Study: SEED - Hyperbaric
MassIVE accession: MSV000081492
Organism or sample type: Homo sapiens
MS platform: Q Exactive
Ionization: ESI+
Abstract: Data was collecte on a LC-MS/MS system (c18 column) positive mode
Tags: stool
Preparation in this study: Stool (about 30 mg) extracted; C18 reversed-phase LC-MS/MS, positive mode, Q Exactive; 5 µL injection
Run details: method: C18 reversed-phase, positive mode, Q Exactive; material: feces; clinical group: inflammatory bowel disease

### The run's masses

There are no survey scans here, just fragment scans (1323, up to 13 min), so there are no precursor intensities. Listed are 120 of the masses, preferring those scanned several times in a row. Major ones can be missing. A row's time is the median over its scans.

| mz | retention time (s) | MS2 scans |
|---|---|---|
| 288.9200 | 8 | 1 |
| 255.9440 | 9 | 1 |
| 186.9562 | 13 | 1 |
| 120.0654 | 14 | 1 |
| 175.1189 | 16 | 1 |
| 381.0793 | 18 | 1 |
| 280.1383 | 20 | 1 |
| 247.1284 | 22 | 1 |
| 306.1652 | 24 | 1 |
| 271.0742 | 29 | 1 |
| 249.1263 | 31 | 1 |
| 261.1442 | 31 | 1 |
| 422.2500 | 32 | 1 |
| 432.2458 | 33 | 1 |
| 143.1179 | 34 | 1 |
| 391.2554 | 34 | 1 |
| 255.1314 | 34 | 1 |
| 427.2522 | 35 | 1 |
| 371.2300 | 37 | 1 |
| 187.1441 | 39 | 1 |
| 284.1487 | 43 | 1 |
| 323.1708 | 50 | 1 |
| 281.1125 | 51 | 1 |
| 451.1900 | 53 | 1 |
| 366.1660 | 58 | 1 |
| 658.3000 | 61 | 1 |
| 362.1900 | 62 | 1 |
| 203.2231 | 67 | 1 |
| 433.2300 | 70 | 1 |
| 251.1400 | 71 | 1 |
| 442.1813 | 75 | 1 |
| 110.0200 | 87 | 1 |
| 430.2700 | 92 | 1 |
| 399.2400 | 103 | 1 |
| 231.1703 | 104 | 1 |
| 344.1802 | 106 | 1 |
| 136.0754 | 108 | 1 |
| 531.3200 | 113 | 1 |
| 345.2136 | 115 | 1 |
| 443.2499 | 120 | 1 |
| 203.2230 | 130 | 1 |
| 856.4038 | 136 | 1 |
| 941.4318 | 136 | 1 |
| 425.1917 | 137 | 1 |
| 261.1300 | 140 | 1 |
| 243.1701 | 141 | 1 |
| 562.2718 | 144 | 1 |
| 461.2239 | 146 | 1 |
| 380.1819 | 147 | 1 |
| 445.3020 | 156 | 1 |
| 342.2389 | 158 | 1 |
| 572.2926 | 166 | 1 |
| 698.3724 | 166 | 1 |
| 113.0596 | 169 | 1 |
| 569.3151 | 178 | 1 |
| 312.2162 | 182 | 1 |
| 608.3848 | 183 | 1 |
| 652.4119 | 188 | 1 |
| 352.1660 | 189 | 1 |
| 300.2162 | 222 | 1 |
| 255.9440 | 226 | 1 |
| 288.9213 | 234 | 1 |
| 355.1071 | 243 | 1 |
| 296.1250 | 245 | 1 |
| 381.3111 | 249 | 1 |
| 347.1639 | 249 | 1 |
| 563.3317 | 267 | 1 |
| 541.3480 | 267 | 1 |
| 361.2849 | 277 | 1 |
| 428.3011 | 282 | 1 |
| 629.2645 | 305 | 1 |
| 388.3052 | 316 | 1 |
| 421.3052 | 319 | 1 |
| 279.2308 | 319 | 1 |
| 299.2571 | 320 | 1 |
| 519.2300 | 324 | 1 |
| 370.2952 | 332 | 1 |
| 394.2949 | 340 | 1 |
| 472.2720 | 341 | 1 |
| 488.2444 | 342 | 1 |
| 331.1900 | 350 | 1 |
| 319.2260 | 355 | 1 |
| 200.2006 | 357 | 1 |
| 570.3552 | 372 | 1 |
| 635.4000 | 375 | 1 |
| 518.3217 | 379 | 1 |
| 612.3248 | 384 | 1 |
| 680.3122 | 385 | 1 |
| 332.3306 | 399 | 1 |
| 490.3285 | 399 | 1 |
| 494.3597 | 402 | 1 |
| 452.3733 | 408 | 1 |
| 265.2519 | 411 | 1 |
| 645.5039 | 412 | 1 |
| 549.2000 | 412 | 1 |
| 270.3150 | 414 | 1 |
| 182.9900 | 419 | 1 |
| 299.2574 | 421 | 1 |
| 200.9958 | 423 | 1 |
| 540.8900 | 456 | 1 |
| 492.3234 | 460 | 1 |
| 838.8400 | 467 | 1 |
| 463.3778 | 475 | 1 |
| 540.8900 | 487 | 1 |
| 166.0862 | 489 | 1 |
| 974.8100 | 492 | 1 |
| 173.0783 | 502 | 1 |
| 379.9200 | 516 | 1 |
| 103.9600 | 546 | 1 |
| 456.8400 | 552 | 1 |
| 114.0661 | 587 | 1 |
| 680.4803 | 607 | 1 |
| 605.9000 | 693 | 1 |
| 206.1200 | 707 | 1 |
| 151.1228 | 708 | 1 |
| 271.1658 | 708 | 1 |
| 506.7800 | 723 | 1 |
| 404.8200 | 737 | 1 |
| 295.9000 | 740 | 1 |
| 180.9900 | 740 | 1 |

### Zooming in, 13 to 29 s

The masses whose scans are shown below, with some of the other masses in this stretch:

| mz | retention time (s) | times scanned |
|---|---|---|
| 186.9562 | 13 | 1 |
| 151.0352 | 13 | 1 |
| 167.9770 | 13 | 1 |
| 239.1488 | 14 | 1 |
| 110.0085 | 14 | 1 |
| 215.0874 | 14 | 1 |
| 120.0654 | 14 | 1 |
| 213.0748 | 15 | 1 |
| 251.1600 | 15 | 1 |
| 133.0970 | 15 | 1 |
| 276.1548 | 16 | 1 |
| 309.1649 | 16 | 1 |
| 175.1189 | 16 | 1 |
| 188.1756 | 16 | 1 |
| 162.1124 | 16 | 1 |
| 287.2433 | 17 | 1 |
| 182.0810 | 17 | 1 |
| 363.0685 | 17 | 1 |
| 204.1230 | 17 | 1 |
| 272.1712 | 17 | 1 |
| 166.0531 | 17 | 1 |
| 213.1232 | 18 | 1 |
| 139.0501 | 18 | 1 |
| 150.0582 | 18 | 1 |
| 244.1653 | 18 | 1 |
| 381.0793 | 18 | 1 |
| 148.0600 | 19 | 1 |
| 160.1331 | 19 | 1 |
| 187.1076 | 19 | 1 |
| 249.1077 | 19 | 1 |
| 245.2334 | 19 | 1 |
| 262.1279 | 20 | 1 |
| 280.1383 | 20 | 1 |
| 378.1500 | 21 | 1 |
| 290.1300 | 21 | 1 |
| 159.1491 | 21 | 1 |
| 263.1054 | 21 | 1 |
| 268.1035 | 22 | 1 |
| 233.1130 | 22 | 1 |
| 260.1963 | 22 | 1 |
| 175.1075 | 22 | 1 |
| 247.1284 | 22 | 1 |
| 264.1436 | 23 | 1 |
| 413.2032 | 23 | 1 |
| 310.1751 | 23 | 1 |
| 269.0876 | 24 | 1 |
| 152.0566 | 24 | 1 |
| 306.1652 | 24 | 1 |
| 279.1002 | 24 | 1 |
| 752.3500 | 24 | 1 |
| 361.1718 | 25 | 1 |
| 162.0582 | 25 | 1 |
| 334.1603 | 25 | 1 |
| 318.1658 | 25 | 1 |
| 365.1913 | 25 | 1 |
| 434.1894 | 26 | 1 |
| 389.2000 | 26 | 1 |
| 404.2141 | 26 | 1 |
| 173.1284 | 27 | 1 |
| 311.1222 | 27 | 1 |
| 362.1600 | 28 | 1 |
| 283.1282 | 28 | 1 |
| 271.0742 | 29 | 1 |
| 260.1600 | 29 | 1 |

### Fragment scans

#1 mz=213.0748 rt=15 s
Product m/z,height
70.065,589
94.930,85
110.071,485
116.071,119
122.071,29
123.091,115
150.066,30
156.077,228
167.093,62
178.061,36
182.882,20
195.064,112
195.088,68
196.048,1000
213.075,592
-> [M+K]+ of C6H14N4O2; best candidate, uncertain: Arginine, NC(N)=NCCCC(N)C(=O)O.
Fragment ions: 213.075 = precursor; 196.048 = C6H11KN3O2+; 195.064 = C6H12KN4O+; 156.077 = C6H10N3O2+; 116.071 = C5H10NO2+; 110.071 = C5H8N3+; 70.065 = C4H8N+
Chance of each structure for C6H14N4O2 [M+K]+: 0.58 Arginine, NC(N)=NCCCC(N)C(=O)O; 0.42 none of these

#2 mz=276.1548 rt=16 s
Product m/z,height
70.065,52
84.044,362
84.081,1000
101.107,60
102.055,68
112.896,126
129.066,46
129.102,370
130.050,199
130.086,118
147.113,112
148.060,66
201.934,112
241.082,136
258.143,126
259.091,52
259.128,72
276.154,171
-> C11H22N3O5+; most likely C11H21N3O5 as [M+H]+. No structure assigned. Likely class: Carboxylic acids and derivatives.
Fragment ions: 276.154 = precursor; 259.128 = C11H19N2O5+; 148.060 = C5H10NO4+; 147.113 = C6H15N2O2+; 130.086 = C6H12NO2+; 130.050 = C5H8NO3+; 129.102 = C6H13N2O+; 129.066 = C5H9N2O2+; 102.055 = C4H8NO2+; 101.107 = C5H13N2+; 84.081 = C5H10N+; 84.044 = C4H6NO+; 70.065 = C4H8N+
Chance of each structure for C11H21N3O5 [M+H]+: 0.44 H-Glu-Lys-OH, NCCCCC(NC(=O)C(N)CCC(=O)O)C(=O)O; 0.20 gamma-Glutamyllysine, NCCCCC(NC(=O)CCC(N)C(=O)O)C(=O)O; 0.11 lysylglutamic acid, NCCCCC(N)C(=O)NC(CCC(=O)O)C(=O)O; 0.25 none of these

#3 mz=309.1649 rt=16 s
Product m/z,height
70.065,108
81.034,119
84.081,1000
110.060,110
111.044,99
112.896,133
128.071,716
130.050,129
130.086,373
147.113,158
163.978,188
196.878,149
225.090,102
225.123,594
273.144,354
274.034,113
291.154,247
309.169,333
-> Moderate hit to fructosyl-lysine, O=C(O)C(N)CCCCNCC(=O)C(O)C(O)C(O)CO; C12H24N2O7 as [M+H]+. The formula is firmer than the structure.
Fragment ions: 309.169 = precursor; 291.154 = C12H23N2O6+; 273.144 = C12H21N2O5+; 225.123 = C11H17N2O3+; 147.113 = C6H15N2O2+; 130.086 = C6H12NO2+; 128.071 = C6H10NO2+; 111.044 = C6H7O2+; 110.060 = C6H8NO+; 84.081 = C5H10N+; 81.034 = C5H5O+

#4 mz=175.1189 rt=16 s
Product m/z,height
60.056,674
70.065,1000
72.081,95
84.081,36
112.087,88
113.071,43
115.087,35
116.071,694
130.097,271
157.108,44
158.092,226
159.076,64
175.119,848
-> Elutes with scan 1, and together they fit one molecule, C6H14N4O2, as [M+K]+ there and [M+H]+ here. [M+H]+ of Arginine (C6H14N4O2); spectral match. N=C(N)NCCCC(N)C(=O)O.
Fragment ions: 175.119 = precursor; 158.092 = C6H12N3O2+; 157.108 = C6H13N4O+; 130.097 = C5H12N3O+; 116.071 = C5H10NO2+ (*CCCC(N)C(=O)O); 115.087 = C5H11N2O+; 113.071 = C5H9N2O+; 112.087 = C5H10N3+; 72.081 = C4H10N+; 70.065 = C4H8N+

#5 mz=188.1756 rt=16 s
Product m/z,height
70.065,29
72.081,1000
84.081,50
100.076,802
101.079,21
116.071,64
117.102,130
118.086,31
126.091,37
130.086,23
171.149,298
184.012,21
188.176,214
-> Putatively N1-Acetylspermidine (C9H21N3O, [M+H]+): CC(=O)NCCCNCCCCN. Compound class: Organic acids and derivatives / Carboximidic acids and derivatives.
Fragment ions: 188.176 = precursor; 171.149 = C9H19N2O+; 117.102 = C5H13N2O+ (*NCCCNC(C)=O); 100.076 = C5H10NO+ (*CCCNC(C)=O); 84.081 = C5H10N+; 72.081 = C4H10N+ (*CCCCN); 70.065 = C4H8N+

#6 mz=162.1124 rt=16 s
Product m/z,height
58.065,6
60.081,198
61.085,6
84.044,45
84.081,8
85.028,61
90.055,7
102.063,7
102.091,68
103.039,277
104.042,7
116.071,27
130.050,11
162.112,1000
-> The ion is C7H16NO3+.
Fragment ions: 162.112 = precursor; 116.071 = C5H10NO2+; 103.039 = C4H7O3+; 102.091 = C5H12NO+; 85.028 = C4H5O2+; 84.044 = C4H6NO+; 60.081 = C3H10N+

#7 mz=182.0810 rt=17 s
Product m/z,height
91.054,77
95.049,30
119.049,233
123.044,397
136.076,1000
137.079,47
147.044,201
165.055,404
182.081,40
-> [M+H]+ of Tyrosine (C9H11NO3); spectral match. NC(Cc1ccc(O)cc1)C(=O)O. Belongs to Organic acids and derivatives / Carboxylic acids and derivatives.
Fragment ions: 182.081 = precursor; 165.055 = C9H9O3+; 147.044 = C9H7O2+; 136.076 = C8H10NO+; 123.044 = C7H7O2+; 119.049 = C8H7O+; 95.049 = C6H7O+; 91.054 = C7H7+

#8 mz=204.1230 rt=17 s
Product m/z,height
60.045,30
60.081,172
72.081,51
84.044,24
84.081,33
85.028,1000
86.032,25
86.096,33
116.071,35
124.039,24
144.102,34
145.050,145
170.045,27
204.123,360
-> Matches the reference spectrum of Acetylcarnitine. Formula C9H18NO4, ion [M]+, structure CC(=O)OC(CC(=O)O)C[N+](C)(C)C. Lipid shorthand: CAR 2:0.
Fragment ions: 204.123 = precursor; 145.050 = C6H9O4+ (*CC(CC(=O)O)OC(C)=O); 144.102 = C7H14NO2+; 85.028 = C4H5O2+ acylcarnitine marker; 60.081 = C3H10N+ protonated trimethylamine

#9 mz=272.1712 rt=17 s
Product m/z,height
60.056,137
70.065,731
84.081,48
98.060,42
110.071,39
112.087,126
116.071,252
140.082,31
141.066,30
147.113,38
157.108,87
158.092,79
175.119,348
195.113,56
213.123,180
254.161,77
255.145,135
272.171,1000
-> Neutral formula C11H21N5O3 ([M+H]+); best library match Prolylarginine, SMILES N=C(N)NCCCC(NC(=O)C1CCCN1)C(=O)O. Belongs to Organic acids and derivatives > Carboxylic acids and derivatives.
Fragment ions: 272.171 = precursor; 255.145 = C11H19N4O3+; 254.161 = C11H20N5O2+; 213.123 = C10H17N2O3+ (*CCCC(NC(=O)C1CCCN1)C(=O)O); 195.113 = C10H15N2O2+; 175.119 = C6H15N4O2+ (*NC(CCCNC(=N)N)C(=O)O); 158.092 = C6H12N3O2+ (*C(CCCNC(=N)N)C(=O)O); 157.108 = C6H13N4O+; 141.066 = C6H9N2O2+; 140.082 = C6H10N3O+; 116.071 = C5H10NO2+; 112.087 = C5H10N3+; 110.071 = C5H8N3+; 98.060 = C5H8NO+ (*C(=O)C1CCCN1); 84.081 = C5H10N+; 70.065 = C4H8N+ pyrrolinium (proline/pyrrolidine immonium)

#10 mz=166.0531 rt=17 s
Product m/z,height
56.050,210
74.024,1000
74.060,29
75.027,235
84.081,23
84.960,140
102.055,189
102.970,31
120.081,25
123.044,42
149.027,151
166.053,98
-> [M+H]+, C5H11NO3S, CS(=O)CCC(N)C(=O)O, Methionine sulfoxide [level 2]. (Organic acids and derivatives > Carboxylic acids and derivatives).
Fragment ions: 166.053 = precursor; 149.027 = C5H9O3S+; 102.055 = C4H8NO2+ (*CCC(N)C(=O)O); 74.060 = C3H8NO+; 74.024 = C2H4NO2+; 56.050 = C3H6N+

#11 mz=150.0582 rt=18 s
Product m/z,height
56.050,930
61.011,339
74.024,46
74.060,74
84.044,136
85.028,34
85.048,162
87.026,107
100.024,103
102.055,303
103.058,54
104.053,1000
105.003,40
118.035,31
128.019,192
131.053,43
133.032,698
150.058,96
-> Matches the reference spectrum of Methionine. Formula C5H11NO2S, ion [M+H]+, structure CSCCC(N)C(=O)O.
Fragment ions: 150.058 = precursor; 133.032 = C5H9O2S+; 104.053 = C4H10NS+; 102.055 = C4H8NO2+; 87.026 = C4H7S+; 85.028 = C4H5O2+; 84.044 = C4H6NO+; 74.060 = C3H8NO+; 74.024 = C2H4NO2+; 61.011 = C2H5S+; 56.050 = C3H6N+

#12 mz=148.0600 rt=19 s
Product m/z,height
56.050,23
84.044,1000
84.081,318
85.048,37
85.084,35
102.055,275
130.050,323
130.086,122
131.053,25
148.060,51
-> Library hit: glutamic acid; C5H9NO4; [M+H]+; NC(CCC(=O)O)C(=O)O. Belongs to Organic acids and derivatives / Carboxylic acids and derivatives.
Fragment ions: 148.060 = precursor; 130.050 = C5H8NO3+; 102.055 = C4H8NO2+; 84.044 = C4H6NO+; 56.050 = C3H6N+

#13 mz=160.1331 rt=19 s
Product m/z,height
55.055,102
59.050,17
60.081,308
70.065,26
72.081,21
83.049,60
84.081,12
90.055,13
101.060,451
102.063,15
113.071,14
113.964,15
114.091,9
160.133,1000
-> The ion is C8H18NO2+.
Fragment ions: 160.133 = precursor; 101.060 = C5H9O2+; 83.049 = C5H7O+; 72.081 = C4H10N+; 70.065 = C4H8N+; 60.081 = C3H10N+; 55.055 = C4H7+

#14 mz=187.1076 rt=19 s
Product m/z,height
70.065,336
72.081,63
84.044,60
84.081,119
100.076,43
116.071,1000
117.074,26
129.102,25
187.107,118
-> The ion is C8H15N2O3+. Likely class: Carboxylic acids and derivatives. Possibly formed in the source.
Fragment ions: 187.107 = precursor; 116.071 = C5H10NO2+; 100.076 = C5H10NO+; 84.081 = C5H10N+; 84.044 = C4H6NO+; 72.081 = C4H10N+; 70.065 = C4H8N+

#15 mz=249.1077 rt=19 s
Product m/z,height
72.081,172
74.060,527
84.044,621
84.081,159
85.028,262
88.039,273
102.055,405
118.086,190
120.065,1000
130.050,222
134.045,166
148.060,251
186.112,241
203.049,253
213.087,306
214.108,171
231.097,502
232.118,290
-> C9H17N2O6+; most likely C9H16N2O6 as [M+H]+. No structure assigned. Likely class: Carboxylic acids and derivatives.
Fragment ions: 231.097 = C9H15N2O5+; 213.087 = C9H13N2O4+; 148.060 = C5H10NO4+; 134.045 = C4H8NO4+; 130.050 = C5H8NO3+; 120.065 = C4H10NO3+; 118.086 = C5H12NO2+; 102.055 = C4H8NO2+; 88.039 = C3H6NO2+; 85.028 = C4H5O2+; 84.081 = C5H10N+; 84.044 = C4H6NO+; 74.060 = C3H8NO+; 72.081 = C4H10N+
Chance of each structure for C9H16N2O6 [M+H]+: 0.10 gamma-glutamylthreonine, CC(O)C(NC(=O)CCC(N)C(=O)O)C(=O)O; 0.07 Glu-Thr, CC(O)C(NC(=O)C(N)CCC(=O)O)C(=O)O; 0.83 none of these

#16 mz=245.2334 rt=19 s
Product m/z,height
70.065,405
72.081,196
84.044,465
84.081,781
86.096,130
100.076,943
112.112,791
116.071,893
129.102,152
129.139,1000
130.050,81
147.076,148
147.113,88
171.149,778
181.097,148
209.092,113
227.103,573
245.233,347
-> Low-mass fragments fit 171.149 C9H19N2O+, 129.139 C7H17N2+, 129.102 C6H13N2O+, 112.112 C7H14N+, 100.076 C5H10NO+, 86.096 C5H12N+, 84.081 C5H10N+, 72.081 C4H10N+, 70.065 C4H8N+.

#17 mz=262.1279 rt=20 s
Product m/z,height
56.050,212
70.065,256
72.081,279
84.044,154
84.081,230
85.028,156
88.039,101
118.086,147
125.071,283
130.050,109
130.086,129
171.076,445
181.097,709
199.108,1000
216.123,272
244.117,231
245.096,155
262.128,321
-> Ion formula probably C11H20NO6+. A better scan would help confirm this.

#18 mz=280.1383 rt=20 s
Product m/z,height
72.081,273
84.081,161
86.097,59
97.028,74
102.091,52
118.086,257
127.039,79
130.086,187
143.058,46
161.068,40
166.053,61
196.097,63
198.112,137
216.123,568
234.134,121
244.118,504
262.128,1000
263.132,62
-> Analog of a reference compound (CC(C)(C)C(N)C(=O)OCC(=O)C(O)C(O)C(O)CO); mass difference -14.0157, -CH2. So [M+H]+ of C11H21NO7. The scaffold is a hypothesis.
Fragment ions: 262.128 = C11H20NO6+; 244.118 = C11H18NO5+; 234.134 = C10H20NO5+; 216.123 = C10H18NO4+; 198.112 = C10H16NO3+; 196.097 = C10H14NO3+; 130.086 = C6H12NO2+; 118.086 = C5H12NO2+; 102.091 = C5H12NO+; 97.028 = C5H5O2+; 86.097 = C5H12N+; 84.081 = C5H10N+; 72.081 = C4H10N+

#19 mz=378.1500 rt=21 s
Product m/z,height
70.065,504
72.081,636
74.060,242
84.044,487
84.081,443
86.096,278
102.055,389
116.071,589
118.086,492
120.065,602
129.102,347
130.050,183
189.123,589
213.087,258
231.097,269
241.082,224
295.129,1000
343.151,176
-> Tentative formulas, best first: C14H24N3O9+ 0.81. Top candidate: [M+H]+ of C14H23N3O9. Assuming C14H24N3O9+: fragments: 241.082 C10H13N2O5+, 231.097 C9H15N2O5+, 213.087 C9H13N2O4+, 189.123 C8H17N2O3+, 130.050 C5H8NO3+, 129.102 C6H13N2O+, 120.065 C4H10NO3+, 118.086 C5H12NO2+, 116.071 C5H10NO2+, 102.055 C4H8NO2+, 86.096 C5H12N+, 84.081 C5H10N+, 84.044 C4H6NO+, 74.060 C3H8NO+, 72.081 C4H10N+, 70.065 C4H8N+.

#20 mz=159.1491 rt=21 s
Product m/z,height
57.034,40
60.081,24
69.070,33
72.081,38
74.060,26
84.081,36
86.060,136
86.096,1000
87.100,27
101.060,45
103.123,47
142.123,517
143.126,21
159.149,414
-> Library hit: C3:0 Cadaverine; C8H18N2O; [M+H]+; CCC(=O)NCCCCCN.
Fragment ions: 159.149 = precursor; 142.123 = C8H16NO+; 103.123 = C5H15N2+ (*NCCCCCN); 86.096 = C5H12N+ (*CCCCCN); 86.060 = C4H8NO+ (*CNC(=O)CC); 74.060 = C3H8NO+; 69.070 = C5H9+; 60.081 = C3H10N+; 57.034 = C3H5O+

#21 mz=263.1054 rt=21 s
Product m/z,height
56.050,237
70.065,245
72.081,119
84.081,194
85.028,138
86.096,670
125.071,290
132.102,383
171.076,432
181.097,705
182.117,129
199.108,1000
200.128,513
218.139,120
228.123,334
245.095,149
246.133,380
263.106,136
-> Ion formula probably C10H19N2O4S+.
Fragment ions: 263.106 = precursor; 245.095 = C10H17N2O3S+; 200.128 = C10H18NO3+; 199.108 = C9H15N2O3+; 182.117 = C10H16NO2+; 181.097 = C9H13N2O2+; 171.076 = C7H11N2O3+; 132.102 = C6H14NO2+; 125.071 = C6H9N2O+; 86.096 = C5H12N+; 85.028 = C4H5O2+; 84.081 = C5H10N+; 72.081 = C4H10N+; 70.065 = C4H8N+; 56.050 = C3H6N+

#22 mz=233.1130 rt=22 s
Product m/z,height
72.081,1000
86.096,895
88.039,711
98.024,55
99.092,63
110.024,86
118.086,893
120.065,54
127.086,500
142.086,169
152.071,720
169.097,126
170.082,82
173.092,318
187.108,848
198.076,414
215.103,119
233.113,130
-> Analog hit: aspartylleucine | CC(C)CC(NC(=O)C(N)CC(=O)O)C(=O)O | [M+H]+ | delta -14.0157 | -CH2. Formula C9H16N2O5, [M+H]+. Reads as one CH2 fewer (demethylated form or lower homolog). The link is tentative.
Fragment ions: 233.113 = precursor; 215.103 = C9H15N2O4+; 198.076 = C9H12NO4+; 187.108 = C8H15N2O3+; 173.092 = C7H13N2O3+; 170.082 = C8H12NO3+; 169.097 = C8H13N2O2+; 152.071 = C8H10NO2+; 142.086 = C7H12NO2+; 127.086 = C6H11N2O+; 118.086 = C5H12NO2+; 110.024 = C5H4NO2+; 99.092 = C5H11N2+; 98.024 = C4H4NO2+; 88.039 = C3H6NO2+; 86.096 = C5H12N+; 72.081 = C4H10N+

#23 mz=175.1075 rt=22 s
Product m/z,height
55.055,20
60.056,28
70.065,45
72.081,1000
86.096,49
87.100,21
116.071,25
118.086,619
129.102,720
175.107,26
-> [M+H]+ of Gly-Val (C7H14N2O3); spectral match. CC(C)C(NC(=O)CN)C(=O)O.
Fragment ions: 175.107 = precursor; 129.102 = C6H13N2O+; 118.086 = C5H12NO2+ (*NC(C(=O)O)C(C)C); 116.071 = C5H10NO2+ (*NC(C(=O)O)C(C)C); 86.096 = C5H12N+; 72.081 = C4H10N+ valine immonium; 70.065 = C4H8N+; 55.055 = C4H7+

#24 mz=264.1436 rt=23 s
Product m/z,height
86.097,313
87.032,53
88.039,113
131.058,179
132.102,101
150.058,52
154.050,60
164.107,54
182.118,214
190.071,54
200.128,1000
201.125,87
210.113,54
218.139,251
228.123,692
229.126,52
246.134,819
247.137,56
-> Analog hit: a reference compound | CC(C)CC(NC(C=O)C(O)C(O)C(O)CO)C(=O)O | [M+H]+ | delta -30.0106 | -CH2O. Ion C11H22NO6+, neutral C11H21NO6. Treat the relationship as a lead only.
Fragment ions: 246.134 = C11H20NO5+; 228.123 = C11H18NO4+; 218.139 = C10H20NO4+; 210.113 = C11H16NO3+; 200.128 = C10H18NO3+; 190.071 = C7H12NO5+; 182.118 = C10H16NO2+; 164.107 = C10H14NO+; 132.102 = C6H14NO2+; 88.039 = C3H6NO2+; 86.097 = C5H12N+

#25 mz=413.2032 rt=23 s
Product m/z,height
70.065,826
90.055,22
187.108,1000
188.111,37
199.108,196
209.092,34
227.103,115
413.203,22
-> C18H29N4O7+; most likely C18H28N4O7 as [M+H]+. No structure assigned. Likely class: Polypeptides.
Fragment ions: 413.203 = precursor; 227.103 = C10H15N2O4+; 199.108 = C9H15N2O3+; 187.108 = C8H15N2O3+; 70.065 = C4H8N+
Chance of each structure for C18H28N4O7 [M+H]+: 0.20 CC(NC(=O)C1CCCN1C(=O)C(CCC(=O)O)NC(=O)C1CCCN1)C(=O)O (in silico); 0.80 none of these

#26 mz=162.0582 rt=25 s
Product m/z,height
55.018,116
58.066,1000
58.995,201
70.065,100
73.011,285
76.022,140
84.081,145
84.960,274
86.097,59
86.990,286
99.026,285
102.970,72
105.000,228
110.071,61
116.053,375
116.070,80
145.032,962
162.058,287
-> C6H12NO2S+; most likely C6H11NO2S as [M+H]+. No structure assigned. Likely class: Carboxylic acids and derivatives.
Fragment ions: 162.058 = precursor; 145.032 = C6H9O2S+; 116.070 = C5H10NO2+; 116.053 = C5H10NS+; 105.000 = C3H5O2S+; 99.026 = C5H7S+; 86.990 = C3H3OS+; 86.097 = C5H12N+; 84.081 = C5H10N+; 76.022 = C2H6NS+; 73.011 = C3H5S+; 70.065 = C4H8N+; 58.995 = C2H3S+; 58.066 = C3H8N+; 55.018 = C3H3O+
Chance of each structure for C6H11NO2S [M+H]+: 0.36 CC1(C)NC(C(=O)O)CS1; 0.16 2-ethyl-1,3-thiazolidine-4-carboxylic acid, CCC1NC(C(=O)O)CS1; 0.48 none of these

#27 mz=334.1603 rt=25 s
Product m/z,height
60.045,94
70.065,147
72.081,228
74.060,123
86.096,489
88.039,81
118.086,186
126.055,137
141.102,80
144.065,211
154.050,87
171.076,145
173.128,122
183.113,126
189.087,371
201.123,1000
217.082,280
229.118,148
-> C13H24N3O7+; most likely C13H23N3O7 as [M+H]+. No structure assigned.
Fragment ions: 229.118 = C10H17N2O4+; 217.082 = C8H13N2O5+; 201.123 = C9H17N2O3+; 189.087 = C7H13N2O4+; 183.113 = C9H15N2O2+; 173.128 = C8H17N2O2+; 171.076 = C7H11N2O3+; 154.050 = C7H8NO3+; 144.065 = C6H10NO3+; 141.102 = C7H13N2O+; 126.055 = C6H8NO2+; 118.086 = C5H12NO2+; 88.039 = C3H6NO2+; 86.096 = C5H12N+; 74.060 = C3H8NO+; 72.081 = C4H10N+; 70.065 = C4H8N+; 60.045 = C2H6NO+

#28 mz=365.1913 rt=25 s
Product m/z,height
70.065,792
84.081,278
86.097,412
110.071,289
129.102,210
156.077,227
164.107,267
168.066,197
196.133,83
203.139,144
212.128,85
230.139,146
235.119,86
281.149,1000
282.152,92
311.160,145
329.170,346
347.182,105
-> C15H29N2O8+; most likely C15H28N2O8 as [M+H]+. No structure assigned. A better scan would help confirm this.
Fragment ions: 347.182 = C15H27N2O7+; 329.170 = C15H25N2O6+; 311.160 = C15H23N2O5+; 281.149 = C14H21N2O4+; 230.139 = C11H20NO4+; 212.128 = C11H18NO3+; 203.139 = C9H19N2O3+; 196.133 = C11H18NO2+; 168.066 = C8H10NO3+; 164.107 = C10H14NO+; 129.102 = C6H13N2O+; 86.097 = C5H12N+; 84.081 = C5H10N+; 70.065 = C4H8N+

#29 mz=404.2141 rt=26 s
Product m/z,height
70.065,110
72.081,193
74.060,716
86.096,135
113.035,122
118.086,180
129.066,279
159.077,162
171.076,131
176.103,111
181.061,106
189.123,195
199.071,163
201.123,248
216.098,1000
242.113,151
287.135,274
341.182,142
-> C16H30N5O7+; most likely C16H29N5O7 as [M+H]+. No structure assigned. Likely class: Carboxylic acids and derivatives.
Fragment ions: 341.182 = C15H25N4O5+; 287.135 = C11H19N4O5+; 242.113 = C10H16N3O4+; 216.098 = C8H14N3O4+; 201.123 = C9H17N2O3+; 199.071 = C8H11N2O4+; 189.123 = C8H17N2O3+; 181.061 = C8H9N2O3+; 176.103 = C6H14N3O3+; 171.076 = C7H11N2O3+; 159.077 = C6H11N2O3+; 129.066 = C5H9N2O2+; 118.086 = C5H12NO2+; 113.035 = C4H5N2O2+; 86.096 = C5H12N+; 74.060 = C3H8NO+; 72.081 = C4H10N+; 70.065 = C4H8N+
Chance of each structure for C16H29N5O7 [M+H]+: 0.20 CC(NC(=O)C(CC(N)=O)NC(=O)C(N)C(C)O)C(=O)NC(C(=O)O)C(C)C (in silico); 0.80 none of these

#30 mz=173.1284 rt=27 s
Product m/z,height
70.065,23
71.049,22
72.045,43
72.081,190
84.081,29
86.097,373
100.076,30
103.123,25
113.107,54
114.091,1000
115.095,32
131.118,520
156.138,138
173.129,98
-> N-(4-acetamidobutyl)acetamide, C8H16N2O2, [M+H]+, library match (level 2). SMILES C(CCCNC(C)=O)NC(C)=O. (Organic acids and derivatives / Carboxylic acids and derivatives).
Fragment ions: 173.129 = precursor; 131.118 = C6H15N2O+; 114.091 = C6H12NO+ (*CCCCNC(C)=O); 113.107 = C6H13N2+; 103.123 = C5H15N2+; 100.076 = C5H10NO+ (*CCCNC(C)=O); 86.097 = C5H12N+; 84.081 = C5H10N+; 72.081 = C4H10N+; 72.045 = C3H6NO+; 71.049 = C4H7O+; 70.065 = C4H8N+

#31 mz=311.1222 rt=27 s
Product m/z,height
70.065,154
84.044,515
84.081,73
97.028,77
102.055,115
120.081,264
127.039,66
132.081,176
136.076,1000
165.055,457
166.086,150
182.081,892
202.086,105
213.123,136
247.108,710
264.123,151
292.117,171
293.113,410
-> Formula C14H18N2O6, ion [M+H]+. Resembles alpha-Glutamyl-Tyrosine (NC(CCC(=O)O)C(=O)NC(Cc1ccc(O)cc1)C(=O)O) but not peak for peak; possibly an isomer.
Fragment ions: 293.113 = C14H17N2O5+; 247.108 = C13H15N2O3+; 213.123 = C10H17N2O3+; 202.086 = C12H12NO2+; 182.081 = C9H12NO3+; 166.086 = C9H12NO2+; 165.055 = C9H9O3+; 136.076 = C8H10NO+; 120.081 = C8H10N+; 102.055 = C4H8NO2+; 84.081 = C5H10N+; 84.044 = C4H6NO+

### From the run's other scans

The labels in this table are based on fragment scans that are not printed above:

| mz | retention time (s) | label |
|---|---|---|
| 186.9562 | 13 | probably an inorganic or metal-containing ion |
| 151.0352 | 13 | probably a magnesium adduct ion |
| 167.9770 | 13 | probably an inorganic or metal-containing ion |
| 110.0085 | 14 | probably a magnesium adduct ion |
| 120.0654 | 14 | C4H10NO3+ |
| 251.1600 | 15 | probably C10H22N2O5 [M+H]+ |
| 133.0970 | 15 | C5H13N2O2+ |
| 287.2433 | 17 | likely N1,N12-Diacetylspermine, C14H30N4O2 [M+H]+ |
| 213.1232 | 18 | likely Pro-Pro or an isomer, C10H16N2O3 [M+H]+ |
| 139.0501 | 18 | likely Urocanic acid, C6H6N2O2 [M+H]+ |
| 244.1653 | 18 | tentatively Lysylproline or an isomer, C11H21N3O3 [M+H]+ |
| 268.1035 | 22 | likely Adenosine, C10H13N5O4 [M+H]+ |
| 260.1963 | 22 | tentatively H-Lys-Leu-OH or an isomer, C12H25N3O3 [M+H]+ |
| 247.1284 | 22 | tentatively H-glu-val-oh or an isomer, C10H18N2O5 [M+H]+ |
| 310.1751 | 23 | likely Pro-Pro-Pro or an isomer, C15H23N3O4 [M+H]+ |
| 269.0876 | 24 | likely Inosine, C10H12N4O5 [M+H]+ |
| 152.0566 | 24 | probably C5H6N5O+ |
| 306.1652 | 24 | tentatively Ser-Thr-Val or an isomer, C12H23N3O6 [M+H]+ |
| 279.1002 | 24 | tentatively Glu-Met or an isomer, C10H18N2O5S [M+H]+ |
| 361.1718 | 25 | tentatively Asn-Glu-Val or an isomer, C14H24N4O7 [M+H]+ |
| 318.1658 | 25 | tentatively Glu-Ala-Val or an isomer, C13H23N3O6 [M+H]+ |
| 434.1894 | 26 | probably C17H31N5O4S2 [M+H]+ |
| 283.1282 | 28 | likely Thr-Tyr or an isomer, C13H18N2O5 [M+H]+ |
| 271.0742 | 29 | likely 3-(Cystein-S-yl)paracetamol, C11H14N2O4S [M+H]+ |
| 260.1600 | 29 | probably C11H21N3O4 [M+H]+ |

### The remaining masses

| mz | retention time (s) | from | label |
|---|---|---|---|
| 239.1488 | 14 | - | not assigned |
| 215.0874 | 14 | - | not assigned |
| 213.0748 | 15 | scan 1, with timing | probably [M+K]+ of the molecule that gives 175.1189 (putatively Arginine) |
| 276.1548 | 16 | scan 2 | probably C11H21N3O5 [M+H]+ |
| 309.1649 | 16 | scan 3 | tentatively fructosyl-lysine or an isomer, C12H24N2O7 [M+H]+ |
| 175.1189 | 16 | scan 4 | putatively Arginine, C6H14N4O2 [M+H]+ |
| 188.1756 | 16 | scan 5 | putatively N1-Acetylspermidine, C9H21N3O [M+H]+ |
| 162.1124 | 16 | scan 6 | C7H16NO3+ |
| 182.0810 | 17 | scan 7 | putatively Tyrosine, C9H11NO3 [M+H]+ |
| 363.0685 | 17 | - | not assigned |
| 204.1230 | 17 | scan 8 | putatively Acetylcarnitine, C9H18NO4 [M]+ |
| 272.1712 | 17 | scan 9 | putatively Prolylarginine, C11H21N5O3 [M+H]+ |
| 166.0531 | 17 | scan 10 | putatively Methionine sulfoxide, C5H11NO3S [M+H]+ |
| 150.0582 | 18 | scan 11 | putatively Methionine, C5H11NO2S [M+H]+ |
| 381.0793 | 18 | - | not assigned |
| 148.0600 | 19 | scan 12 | putatively glutamic acid, C5H9NO4 [M+H]+ |
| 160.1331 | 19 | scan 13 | C8H18NO2+ |
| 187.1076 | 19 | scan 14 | C8H15N2O3+ |
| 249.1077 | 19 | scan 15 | probably C9H16N2O6 [M+H]+ |
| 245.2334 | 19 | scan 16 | not assigned |
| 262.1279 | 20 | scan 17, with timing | probably [M+H-H2O]+ of the molecule that gives 280.1383 (C11H21NO7) |
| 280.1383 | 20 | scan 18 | probably C11H21NO7 [M+H]+ |
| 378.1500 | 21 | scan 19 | not assigned |
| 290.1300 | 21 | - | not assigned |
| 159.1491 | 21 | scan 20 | putatively C3:0 Cadaverine, C8H18N2O [M+H]+ |
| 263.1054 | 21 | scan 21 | tentatively C10H19N2O4S+ |
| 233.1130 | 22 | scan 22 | probably C9H16N2O5 [M+H]+ |
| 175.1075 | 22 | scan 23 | putatively Gly-Val, C7H14N2O3 [M+H]+ |
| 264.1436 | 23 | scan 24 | probably C11H21NO6 [M+H]+ |
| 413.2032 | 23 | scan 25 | probably C18H28N4O7 [M+H]+ |
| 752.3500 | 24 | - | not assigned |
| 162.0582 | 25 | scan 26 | probably C6H11NO2S [M+H]+ |
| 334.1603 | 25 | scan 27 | probably C13H23N3O7 [M+H]+ |
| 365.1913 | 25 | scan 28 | probably C15H28N2O8 [M+H]+ |
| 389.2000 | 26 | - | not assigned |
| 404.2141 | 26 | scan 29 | probably C16H29N5O7 [M+H]+ |
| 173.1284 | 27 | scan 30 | putatively N-(4-acetamidobutyl)acetamide, C8H16N2O2 [M+H]+ |
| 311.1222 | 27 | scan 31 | tentatively alpha-Glutamyl-Tyrosine or an isomer, C14H18N2O6 [M+H]+ |
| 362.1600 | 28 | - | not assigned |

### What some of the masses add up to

- At 16 s, 2 masses probably come from one molecule, putatively Arginine (C6H14N4O2): 175.1189 [M+H]+ and 213.0748 [M+K]+.
- At 20 s, 2 masses probably come from one molecule, C11H21NO7: 280.1383 [M+H]+ and 262.1279 [M+H-H2O]+.